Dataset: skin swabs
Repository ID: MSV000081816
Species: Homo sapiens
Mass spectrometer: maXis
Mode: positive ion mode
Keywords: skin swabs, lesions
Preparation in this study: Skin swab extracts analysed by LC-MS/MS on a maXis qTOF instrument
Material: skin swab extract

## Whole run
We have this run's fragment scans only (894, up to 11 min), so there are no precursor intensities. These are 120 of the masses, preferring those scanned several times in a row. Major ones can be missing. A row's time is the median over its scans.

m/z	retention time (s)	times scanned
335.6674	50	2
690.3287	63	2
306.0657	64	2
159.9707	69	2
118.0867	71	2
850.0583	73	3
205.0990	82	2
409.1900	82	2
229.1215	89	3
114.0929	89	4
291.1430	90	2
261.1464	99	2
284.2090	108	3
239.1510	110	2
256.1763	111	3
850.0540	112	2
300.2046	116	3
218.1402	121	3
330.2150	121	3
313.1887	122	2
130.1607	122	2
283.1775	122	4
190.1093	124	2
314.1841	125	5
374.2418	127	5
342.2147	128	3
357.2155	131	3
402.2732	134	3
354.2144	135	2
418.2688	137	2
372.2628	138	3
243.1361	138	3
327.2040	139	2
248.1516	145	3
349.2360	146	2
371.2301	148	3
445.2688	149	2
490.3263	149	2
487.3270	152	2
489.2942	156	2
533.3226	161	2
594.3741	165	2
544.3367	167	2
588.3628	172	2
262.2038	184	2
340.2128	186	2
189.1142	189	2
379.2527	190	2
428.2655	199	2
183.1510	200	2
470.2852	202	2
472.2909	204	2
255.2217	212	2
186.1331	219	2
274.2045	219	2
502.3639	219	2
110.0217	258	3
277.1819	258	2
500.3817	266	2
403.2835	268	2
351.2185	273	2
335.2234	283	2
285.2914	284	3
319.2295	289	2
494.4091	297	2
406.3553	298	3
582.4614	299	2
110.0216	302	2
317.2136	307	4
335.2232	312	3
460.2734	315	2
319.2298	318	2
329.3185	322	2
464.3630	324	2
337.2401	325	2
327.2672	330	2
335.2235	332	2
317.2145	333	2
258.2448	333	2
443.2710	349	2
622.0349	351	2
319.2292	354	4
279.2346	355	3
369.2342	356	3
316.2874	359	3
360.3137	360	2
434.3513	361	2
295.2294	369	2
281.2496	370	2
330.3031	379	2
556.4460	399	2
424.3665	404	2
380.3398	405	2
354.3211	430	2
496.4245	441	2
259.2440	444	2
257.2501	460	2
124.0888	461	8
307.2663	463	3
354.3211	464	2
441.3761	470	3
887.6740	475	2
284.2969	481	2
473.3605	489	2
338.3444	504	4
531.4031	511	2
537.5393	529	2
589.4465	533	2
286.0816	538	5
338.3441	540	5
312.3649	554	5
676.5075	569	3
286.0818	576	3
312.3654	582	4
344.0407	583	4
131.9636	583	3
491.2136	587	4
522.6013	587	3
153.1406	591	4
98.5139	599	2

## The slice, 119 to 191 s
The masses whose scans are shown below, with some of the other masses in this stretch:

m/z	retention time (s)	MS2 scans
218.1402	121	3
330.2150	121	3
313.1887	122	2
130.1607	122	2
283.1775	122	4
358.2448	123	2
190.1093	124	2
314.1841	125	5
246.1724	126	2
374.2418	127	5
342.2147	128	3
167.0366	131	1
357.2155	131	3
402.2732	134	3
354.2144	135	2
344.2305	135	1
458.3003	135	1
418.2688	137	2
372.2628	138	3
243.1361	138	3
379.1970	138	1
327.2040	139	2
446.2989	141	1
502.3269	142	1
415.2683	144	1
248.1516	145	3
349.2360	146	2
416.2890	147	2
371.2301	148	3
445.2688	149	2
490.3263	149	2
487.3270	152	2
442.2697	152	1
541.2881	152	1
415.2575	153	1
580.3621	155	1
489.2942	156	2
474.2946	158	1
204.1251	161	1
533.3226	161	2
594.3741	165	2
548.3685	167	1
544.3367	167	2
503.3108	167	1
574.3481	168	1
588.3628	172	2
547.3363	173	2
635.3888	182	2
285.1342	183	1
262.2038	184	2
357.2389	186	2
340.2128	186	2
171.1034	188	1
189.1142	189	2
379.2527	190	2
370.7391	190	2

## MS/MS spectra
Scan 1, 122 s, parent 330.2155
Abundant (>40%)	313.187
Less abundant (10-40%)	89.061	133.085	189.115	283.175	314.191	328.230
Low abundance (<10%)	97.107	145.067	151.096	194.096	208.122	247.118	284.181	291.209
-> Mass differences fit NH3 to 313.187. Small ions: 89.061 C4H9O2+.

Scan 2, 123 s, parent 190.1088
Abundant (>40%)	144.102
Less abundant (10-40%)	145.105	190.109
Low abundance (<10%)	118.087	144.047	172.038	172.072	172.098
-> The ion is C8H16NO4+. Class: Carboxylic acids and derivatives.
Peaks: 190.109 C8H16NO4+ precursor; 172.098 C8H14NO3+ (H2O lost); 144.102 C7H14NO2+ (CH2O2 lost); 118.087 C5H12NO2+ (C3H4O2 lost)

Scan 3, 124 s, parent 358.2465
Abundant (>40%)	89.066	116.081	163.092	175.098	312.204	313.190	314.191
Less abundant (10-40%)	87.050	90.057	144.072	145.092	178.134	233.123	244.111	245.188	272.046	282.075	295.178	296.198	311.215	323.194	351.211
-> Mass differences fit C2H7N to 313.190, C2H6O to 312.204.

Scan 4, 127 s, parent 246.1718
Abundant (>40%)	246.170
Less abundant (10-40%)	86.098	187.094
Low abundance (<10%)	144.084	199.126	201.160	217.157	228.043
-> Ion formula probably C12H24NO4+. A better scan would help confirm this.

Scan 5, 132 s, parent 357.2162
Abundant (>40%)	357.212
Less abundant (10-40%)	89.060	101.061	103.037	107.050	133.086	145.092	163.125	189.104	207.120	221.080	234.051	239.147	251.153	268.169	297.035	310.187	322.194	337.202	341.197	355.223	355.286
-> Small ions: 103.037 C4H7O3+, 89.060 C4H9O2+. Commonly read as 89.060 (polyethylene glycol unit), though other structures fit.

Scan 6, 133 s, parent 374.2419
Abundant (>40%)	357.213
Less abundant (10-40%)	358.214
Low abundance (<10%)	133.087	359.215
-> C15H36NO9+; most likely C15H32O9 as [M+NH4]+. No structure assigned. Class: Glycerolipids.
Peaks: 357.213 C15H33O9+ (NH3 lost); 133.087 C6H13O3+
Structure candidates for C15H32O9 [M+NH4]+, most likely first: OCCOCCOCCOCCOCC(O)COCCOCCO (in silico): 0.06; 1,3-bis[2-[2-(2-hydroxyethoxy)ethoxy]ethoxy]propan-2-ol, OCCOCCOCCOCC(O)COCCOCCOCCO: 0.05; OCCOCCOCCOCCOCCOCC(O)COCCO (in silico): 0.03; something else: 0.86

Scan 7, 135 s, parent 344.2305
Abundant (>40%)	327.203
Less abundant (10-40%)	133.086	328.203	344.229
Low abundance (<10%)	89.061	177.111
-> heptaethylene glycol, OCCOCCOCCOCCOCCOCCOCCO; C14H30O8, [M+NH4]+. No standard was run. Class: Organooxygen compounds.
Peaks: 344.229 C14H34NO8+ precursor; 327.203 C14H31O8+ (NH3 lost); 177.111 C8H17O4+ (piece *CCOCCOCCOCCO); 133.086 C6H13O3+ (piece *CCOCCOCCO); 89.061 C4H9O2+ (piece *CCOCCO)
Structure candidates for C14H30O8 [M+NH4]+, most likely first: heptaethylene glycol, OCCOCCOCCOCCOCCOCCOCCO: 0.97; something else: 0.03

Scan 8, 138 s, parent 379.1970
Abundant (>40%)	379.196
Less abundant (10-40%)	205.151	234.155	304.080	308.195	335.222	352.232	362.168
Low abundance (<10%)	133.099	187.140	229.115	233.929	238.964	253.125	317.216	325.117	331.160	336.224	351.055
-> Ion formula probably C15H32NaO9+. This ion alone may not settle the call.

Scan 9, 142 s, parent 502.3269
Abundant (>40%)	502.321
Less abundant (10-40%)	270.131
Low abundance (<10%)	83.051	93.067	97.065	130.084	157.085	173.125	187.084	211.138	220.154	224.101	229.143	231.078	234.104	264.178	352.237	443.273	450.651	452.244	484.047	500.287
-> Small ions: 83.051 C5H7O+.

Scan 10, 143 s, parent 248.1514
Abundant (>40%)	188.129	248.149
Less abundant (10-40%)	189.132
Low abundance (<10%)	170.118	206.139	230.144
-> C11H22NO5+; most likely C11H21NO5 as [M+H]+. No structure assigned.
Peaks: 248.149 C11H22NO5+ precursor; 206.139 C9H20NO4+ (C2H2O lost); 188.129 C9H18NO3+ (C2H4O2 lost); 170.118 C9H16NO2+ (C2H6O3 lost)
Structure candidates for C11H21NO5 [M+H]+, most likely first: 3-[(2,4-dihydroxy-3,3-dimethylbutanoyl)amino]propyl acetate, CC(=O)OCCCNC(=O)C(O)C(C)(C)CO: 0.16; CC(=O)OCC(C)(C)C(O)C(=O)NCCCO (in silico): 0.04; something else: 0.80

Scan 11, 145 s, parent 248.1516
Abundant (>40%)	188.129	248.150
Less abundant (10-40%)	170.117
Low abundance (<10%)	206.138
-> C11H22NO5+; most likely C11H21NO5 as [M+H]+. No structure assigned.
Peaks: 248.150 C11H22NO5+ precursor; 206.138 C9H20NO4+ (C2H2O lost); 188.129 C9H18NO3+ (C2H4O2 lost); 170.117 C9H16NO2+ (C2H6O3 lost)
Structure candidates for C11H21NO5 [M+H]+, most likely first: 3-[(2,4-dihydroxy-3,3-dimethylbutanoyl)amino]propyl acetate, CC(=O)OCCCNC(=O)C(O)C(C)(C)CO: 0.16; CC(=O)OCC(C)(C)C(O)C(=O)NCCCO (in silico): 0.04; something else: 0.80

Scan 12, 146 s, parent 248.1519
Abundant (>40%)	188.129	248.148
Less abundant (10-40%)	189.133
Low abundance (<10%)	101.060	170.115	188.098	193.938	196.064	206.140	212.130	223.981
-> C11H22NO5+; most likely C11H21NO5 as [M+H]+. No structure assigned.
Peaks: 248.148 C11H22NO5+ precursor; 212.130 C11H18NO3+ (2 H2O lost); 206.140 C9H20NO4+ (C2H2O lost); 188.129 C9H18NO3+ (C2H4O2 lost); 101.060 C5H9O2+
Structure candidates for C11H21NO5 [M+H]+, most likely first: 3-[(2,4-dihydroxy-3,3-dimethylbutanoyl)amino]propyl acetate, CC(=O)OCCCNC(=O)C(O)C(C)(C)CO: 0.16; CC(=O)OCC(C)(C)C(O)C(=O)NCCCO (in silico): 0.04; something else: 0.80

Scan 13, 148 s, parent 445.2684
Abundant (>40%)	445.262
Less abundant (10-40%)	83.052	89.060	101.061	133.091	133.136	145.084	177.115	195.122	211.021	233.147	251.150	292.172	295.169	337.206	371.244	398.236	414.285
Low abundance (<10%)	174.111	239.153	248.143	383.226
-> Ion formula probably C19H41O11+. This ion alone may not settle the call.

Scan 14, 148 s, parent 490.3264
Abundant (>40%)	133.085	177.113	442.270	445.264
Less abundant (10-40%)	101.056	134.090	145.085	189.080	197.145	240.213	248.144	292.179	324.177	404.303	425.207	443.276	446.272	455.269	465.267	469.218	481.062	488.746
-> Mass differences fit C2H7N to 445.264.

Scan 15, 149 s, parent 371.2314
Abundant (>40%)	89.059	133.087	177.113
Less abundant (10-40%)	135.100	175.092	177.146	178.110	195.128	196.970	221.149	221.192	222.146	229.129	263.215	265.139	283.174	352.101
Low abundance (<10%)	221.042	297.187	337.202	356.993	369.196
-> The ion is C16H35O9+. A better scan would help confirm this.
Peaks: 283.174 C12H27O7+ (C4H8O2 lost); 221.192 C15H25O+; 177.113 C8H17O4+; 135.100 C6H15O3+; 133.087 C6H13O3+; 89.059 C4H9O2+

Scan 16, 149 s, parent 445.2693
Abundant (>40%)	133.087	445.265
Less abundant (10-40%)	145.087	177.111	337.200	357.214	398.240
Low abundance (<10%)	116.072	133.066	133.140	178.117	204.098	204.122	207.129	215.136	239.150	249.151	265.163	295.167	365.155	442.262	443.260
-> Ion formula probably C19H41O11+. This ion alone may not settle the call.
Peaks: 357.214 C15H33O9+ (C4H8O2 lost); 265.163 C12H25O6+; 239.150 C10H23O6+; 177.111 C8H17O4+; 145.087 C7H13O3+; 133.087 C6H13O3+; 133.066 C9H9O+

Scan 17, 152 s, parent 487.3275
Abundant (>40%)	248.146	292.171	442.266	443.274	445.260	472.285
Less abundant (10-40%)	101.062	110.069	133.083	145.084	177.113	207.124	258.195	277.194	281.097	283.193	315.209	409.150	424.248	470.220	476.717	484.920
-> Mass differences fit C2H7N to 442.266.

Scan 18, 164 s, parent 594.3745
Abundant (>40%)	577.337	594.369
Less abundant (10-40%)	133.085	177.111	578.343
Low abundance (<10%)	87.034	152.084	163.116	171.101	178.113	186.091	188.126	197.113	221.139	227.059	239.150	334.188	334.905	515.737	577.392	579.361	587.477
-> The ion is C25H56NO14+. A better scan would help confirm this.
Peaks: 594.369 C25H56NO14+ precursor; 577.337 C25H53O14+ (NH3 lost); 239.150 C10H23O6+; 221.139 C10H21O5+; 188.126 C9H18NO3+; 186.091 C12H12NO+; 177.111 C8H17O4+; 171.101 C9H15O3+; 133.085 C6H13O3+

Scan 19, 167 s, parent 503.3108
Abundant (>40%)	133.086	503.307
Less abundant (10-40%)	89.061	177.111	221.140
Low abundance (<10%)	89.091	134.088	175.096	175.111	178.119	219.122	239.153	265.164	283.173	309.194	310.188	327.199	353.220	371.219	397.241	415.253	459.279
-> undecaethylene glycol, OCCOCCOCCOCCOCCOCCOCCOCCOCCOCCOCCO; C22H46O12, [M+H]+. No standard was run. Class: Organooxygen compounds.
Peaks: 503.307 C22H47O12+ precursor; 459.279 C20H43O11+ (C2H4O lost); 415.253 C18H39O10+ (piece *OCCOCCOCCOCCOCCOCCOCCOCCOCCO); 397.241 C18H37O9+ (piece *CCOCCOCCOCCOCCOCCOCCOCCOCCO); 353.220 C16H33O8+ (piece *CCOCCOCCOCCOCCOCCOCCOCCO); 327.199 C14H31O8+ (piece *OCCOCCOCCOCCOCCOCCOCCO); 309.194 C14H29O7+ (piece *CCOCCOCCOCCOCCOCCOCCO); 283.173 C12H27O7+ (piece *OCCOCCOCCOCCOCCOCCO); 265.164 C12H25O6+ (piece *CCOCCOCCOCCOCCOCCO); 221.140 C10H21O5+ (piece *CCOCCOCCOCCOCCO); 219.122 C10H19O5+; 177.111 C8H17O4+ (piece *CCOCCOCCOCCO); 175.111 C12H15O+; 175.096 C8H15O4+; 133.086 C6H13O3+ (piece *CCOCCOCCO); 89.061 C4H9O2+ (piece *CCOCCO)
Structure candidates for C22H46O12 [M+H]+, most likely first: undecaethylene glycol, OCCOCCOCCOCCOCCOCCOCCOCCOCCOCCOCCO: 0.91; something else: 0.09

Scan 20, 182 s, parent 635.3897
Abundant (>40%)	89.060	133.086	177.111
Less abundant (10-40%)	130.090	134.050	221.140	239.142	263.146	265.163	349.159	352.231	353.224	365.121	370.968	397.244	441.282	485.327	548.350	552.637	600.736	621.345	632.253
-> [M+H]+ of C28H58O15, probably HO-PEG14-OH, OCCOCCOCCOCCOCCOCCOCCOCCOCCOCCOCCOCCOCCOCCO.
Peaks: 485.327 C23H49O10+; 397.244 C18H37O9+ (piece *CCOCCOCCOCCOCCOCCOCCOCCOCCO); 265.163 C12H25O6+ (piece *CCOCCOCCOCCOCCOCCO); 239.142 C17H19O+; 221.140 C10H21O5+ (piece *CCOCCOCCOCCOCCO); 177.111 C8H17O4+ (piece *CCOCCOCCOCCO); 133.086 C6H13O3+ (piece *CCOCCOCCO); 89.060 C4H9O2+ (piece *CCOCCO)
Structure candidates for C28H58O15 [M+H]+, most likely first: HO-PEG14-OH, OCCOCCOCCOCCOCCOCCOCCOCCOCCOCCOCCOCCOCCOCCO: 0.84; something else: 0.16

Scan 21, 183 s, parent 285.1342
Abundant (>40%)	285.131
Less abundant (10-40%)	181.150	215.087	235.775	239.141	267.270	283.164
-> Ion formula probably C12H22NaO6+. This ion alone may not settle the call.

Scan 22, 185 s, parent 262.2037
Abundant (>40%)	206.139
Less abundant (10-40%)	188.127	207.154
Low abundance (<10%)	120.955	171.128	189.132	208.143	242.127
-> C13H28NO4+; most likely C13H27NO4 as [M+H]+. No structure assigned. A better scan would help confirm this.
Peaks: 206.139 C9H20NO4+ (C4H8 lost); 188.127 C9H18NO3+ (C4H10O lost)

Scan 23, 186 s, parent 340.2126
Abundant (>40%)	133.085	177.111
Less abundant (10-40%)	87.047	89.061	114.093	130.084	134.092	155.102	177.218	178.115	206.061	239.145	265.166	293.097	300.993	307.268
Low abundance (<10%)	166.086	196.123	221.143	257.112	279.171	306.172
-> Small ions: 114.093 C6H12NO+, 89.061 C4H9O2+. Commonly read as 89.061 (polyethylene glycol unit), though other structures fit. Tentative formulas, best first: C18H30NO5+ 0.35.

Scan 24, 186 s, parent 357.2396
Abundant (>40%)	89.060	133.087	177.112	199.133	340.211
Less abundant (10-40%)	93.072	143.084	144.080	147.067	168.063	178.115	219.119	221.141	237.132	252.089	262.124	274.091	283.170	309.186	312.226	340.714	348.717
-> Mass differences fit NH3 to 340.211. Small ions: 89.060 C4H9O2+. Commonly read as 89.060 (polyethylene glycol unit), though other structures fit. Tentative formulas, best first: C18H33N2O5+ 0.44.

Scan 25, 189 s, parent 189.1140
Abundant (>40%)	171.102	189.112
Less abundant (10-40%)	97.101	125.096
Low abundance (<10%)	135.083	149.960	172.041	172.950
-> C9H17O4+; most likely C9H16O4 as [M+H]+. No structure assigned.
Peaks: 189.112 C9H17O4+ precursor; 171.102 C9H15O3+ (H2O lost); 125.096 C8H13O+ (CH2O2 + H2O lost); 97.101 C7H13+ (C2H4O4 lost)
Structure candidates for C9H16O4 [M+H]+, most likely first: Azelaic acid, O=C(O)CCCCCCCC(=O)O: 0.16; something else: 0.84

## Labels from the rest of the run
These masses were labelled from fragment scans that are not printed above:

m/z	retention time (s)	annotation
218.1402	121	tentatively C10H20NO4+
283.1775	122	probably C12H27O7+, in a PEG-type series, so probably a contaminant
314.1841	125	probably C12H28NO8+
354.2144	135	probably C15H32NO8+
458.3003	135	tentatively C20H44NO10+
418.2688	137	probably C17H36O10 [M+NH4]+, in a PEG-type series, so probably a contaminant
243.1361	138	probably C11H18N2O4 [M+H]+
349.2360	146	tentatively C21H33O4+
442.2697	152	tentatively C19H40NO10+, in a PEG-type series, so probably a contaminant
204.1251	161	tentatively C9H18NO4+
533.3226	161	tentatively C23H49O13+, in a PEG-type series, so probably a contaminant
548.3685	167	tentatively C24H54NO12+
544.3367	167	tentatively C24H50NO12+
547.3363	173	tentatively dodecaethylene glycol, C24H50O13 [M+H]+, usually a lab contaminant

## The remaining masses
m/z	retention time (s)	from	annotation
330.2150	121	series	likely a PEG-type polymer or detergent, in a series 44.026 Da apart in neutral mass
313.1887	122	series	likely a PEG-type polymer or detergent, in a series 44.026 Da apart in neutral mass
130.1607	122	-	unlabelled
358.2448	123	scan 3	unlabelled
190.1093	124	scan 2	C8H16NO4+
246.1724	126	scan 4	tentatively C12H24NO4+
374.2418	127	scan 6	probably C15H32O9 [M+NH4]+, in a PEG-type series, so probably a contaminant
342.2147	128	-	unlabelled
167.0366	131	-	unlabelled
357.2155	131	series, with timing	probably [M+H]+ of the molecule that gives 374.2418 (C15H32O9), in a PEG-type series, so probably a contaminant
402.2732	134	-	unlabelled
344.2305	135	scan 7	heptaethylene glycol, C14H30O8 [M+NH4]+, usually a lab contaminant
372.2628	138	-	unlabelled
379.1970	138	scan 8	tentatively C15H32NaO9+
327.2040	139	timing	probably [M+H]+ of the molecule that gives 344.2305 (heptaethylene glycol), usually a lab contaminant
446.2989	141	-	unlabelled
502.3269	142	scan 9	unlabelled
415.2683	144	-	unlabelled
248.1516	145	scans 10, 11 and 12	probably C11H21NO5 [M+H]+
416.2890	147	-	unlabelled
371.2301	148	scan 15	probably C16H35O9+, in a PEG-type series, so probably a contaminant
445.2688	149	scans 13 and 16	tentatively C19H41O11+, in a PEG-type series, so probably a contaminant
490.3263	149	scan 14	unlabelled
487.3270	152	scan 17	unlabelled
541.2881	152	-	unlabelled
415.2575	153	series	likely a PEG-type polymer or detergent, in a series 44.026 Da apart in neutral mass
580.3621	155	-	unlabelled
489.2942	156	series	likely a PEG-type polymer or detergent, in a series 44.026 Da apart in neutral mass
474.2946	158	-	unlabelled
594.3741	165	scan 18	probably C25H56NO14+
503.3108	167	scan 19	undecaethylene glycol, C22H46O12 [M+H]+, usually a lab contaminant
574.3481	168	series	likely a PEG-type polymer or detergent, in a series 44.026 Da apart in neutral mass
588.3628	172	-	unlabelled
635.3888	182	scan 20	likely HO-PEG14-OH, C28H58O15 [M+H]+, usually a lab contaminant
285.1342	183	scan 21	tentatively C12H22NaO6+
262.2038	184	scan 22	probably C13H27NO4 [M+H]+
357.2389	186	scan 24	unlabelled
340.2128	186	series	likely a PEG-type polymer or detergent, in a series 44.026 Da apart in neutral mass
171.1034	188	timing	probably [M+H-H2O]+ of the molecule that gives 189.1142 (C9H16O4)
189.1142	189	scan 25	probably C9H16O4 [M+H]+
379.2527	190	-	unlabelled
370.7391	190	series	likely a PEG-type polymer or detergent, in a series 44.026 Da apart in neutral mass

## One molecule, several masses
- At 127 s, 2 masses probably come from one molecule, C15H32O9, in a PEG-type series, so probably a contaminant: 374.2418 [M+NH4]+ and 357.2155 [M+H]+.
- At 135 s, 2 masses probably come from one molecule, heptaethylene glycol (C14H30O8), usually a lab contaminant: 344.2305 [M+NH4]+ and 327.2040 [M+H]+.
- At 189 s, 2 masses probably come from one molecule, C9H16O4: 189.1142 [M+H]+ and 171.1034 [M+H-H2O]+.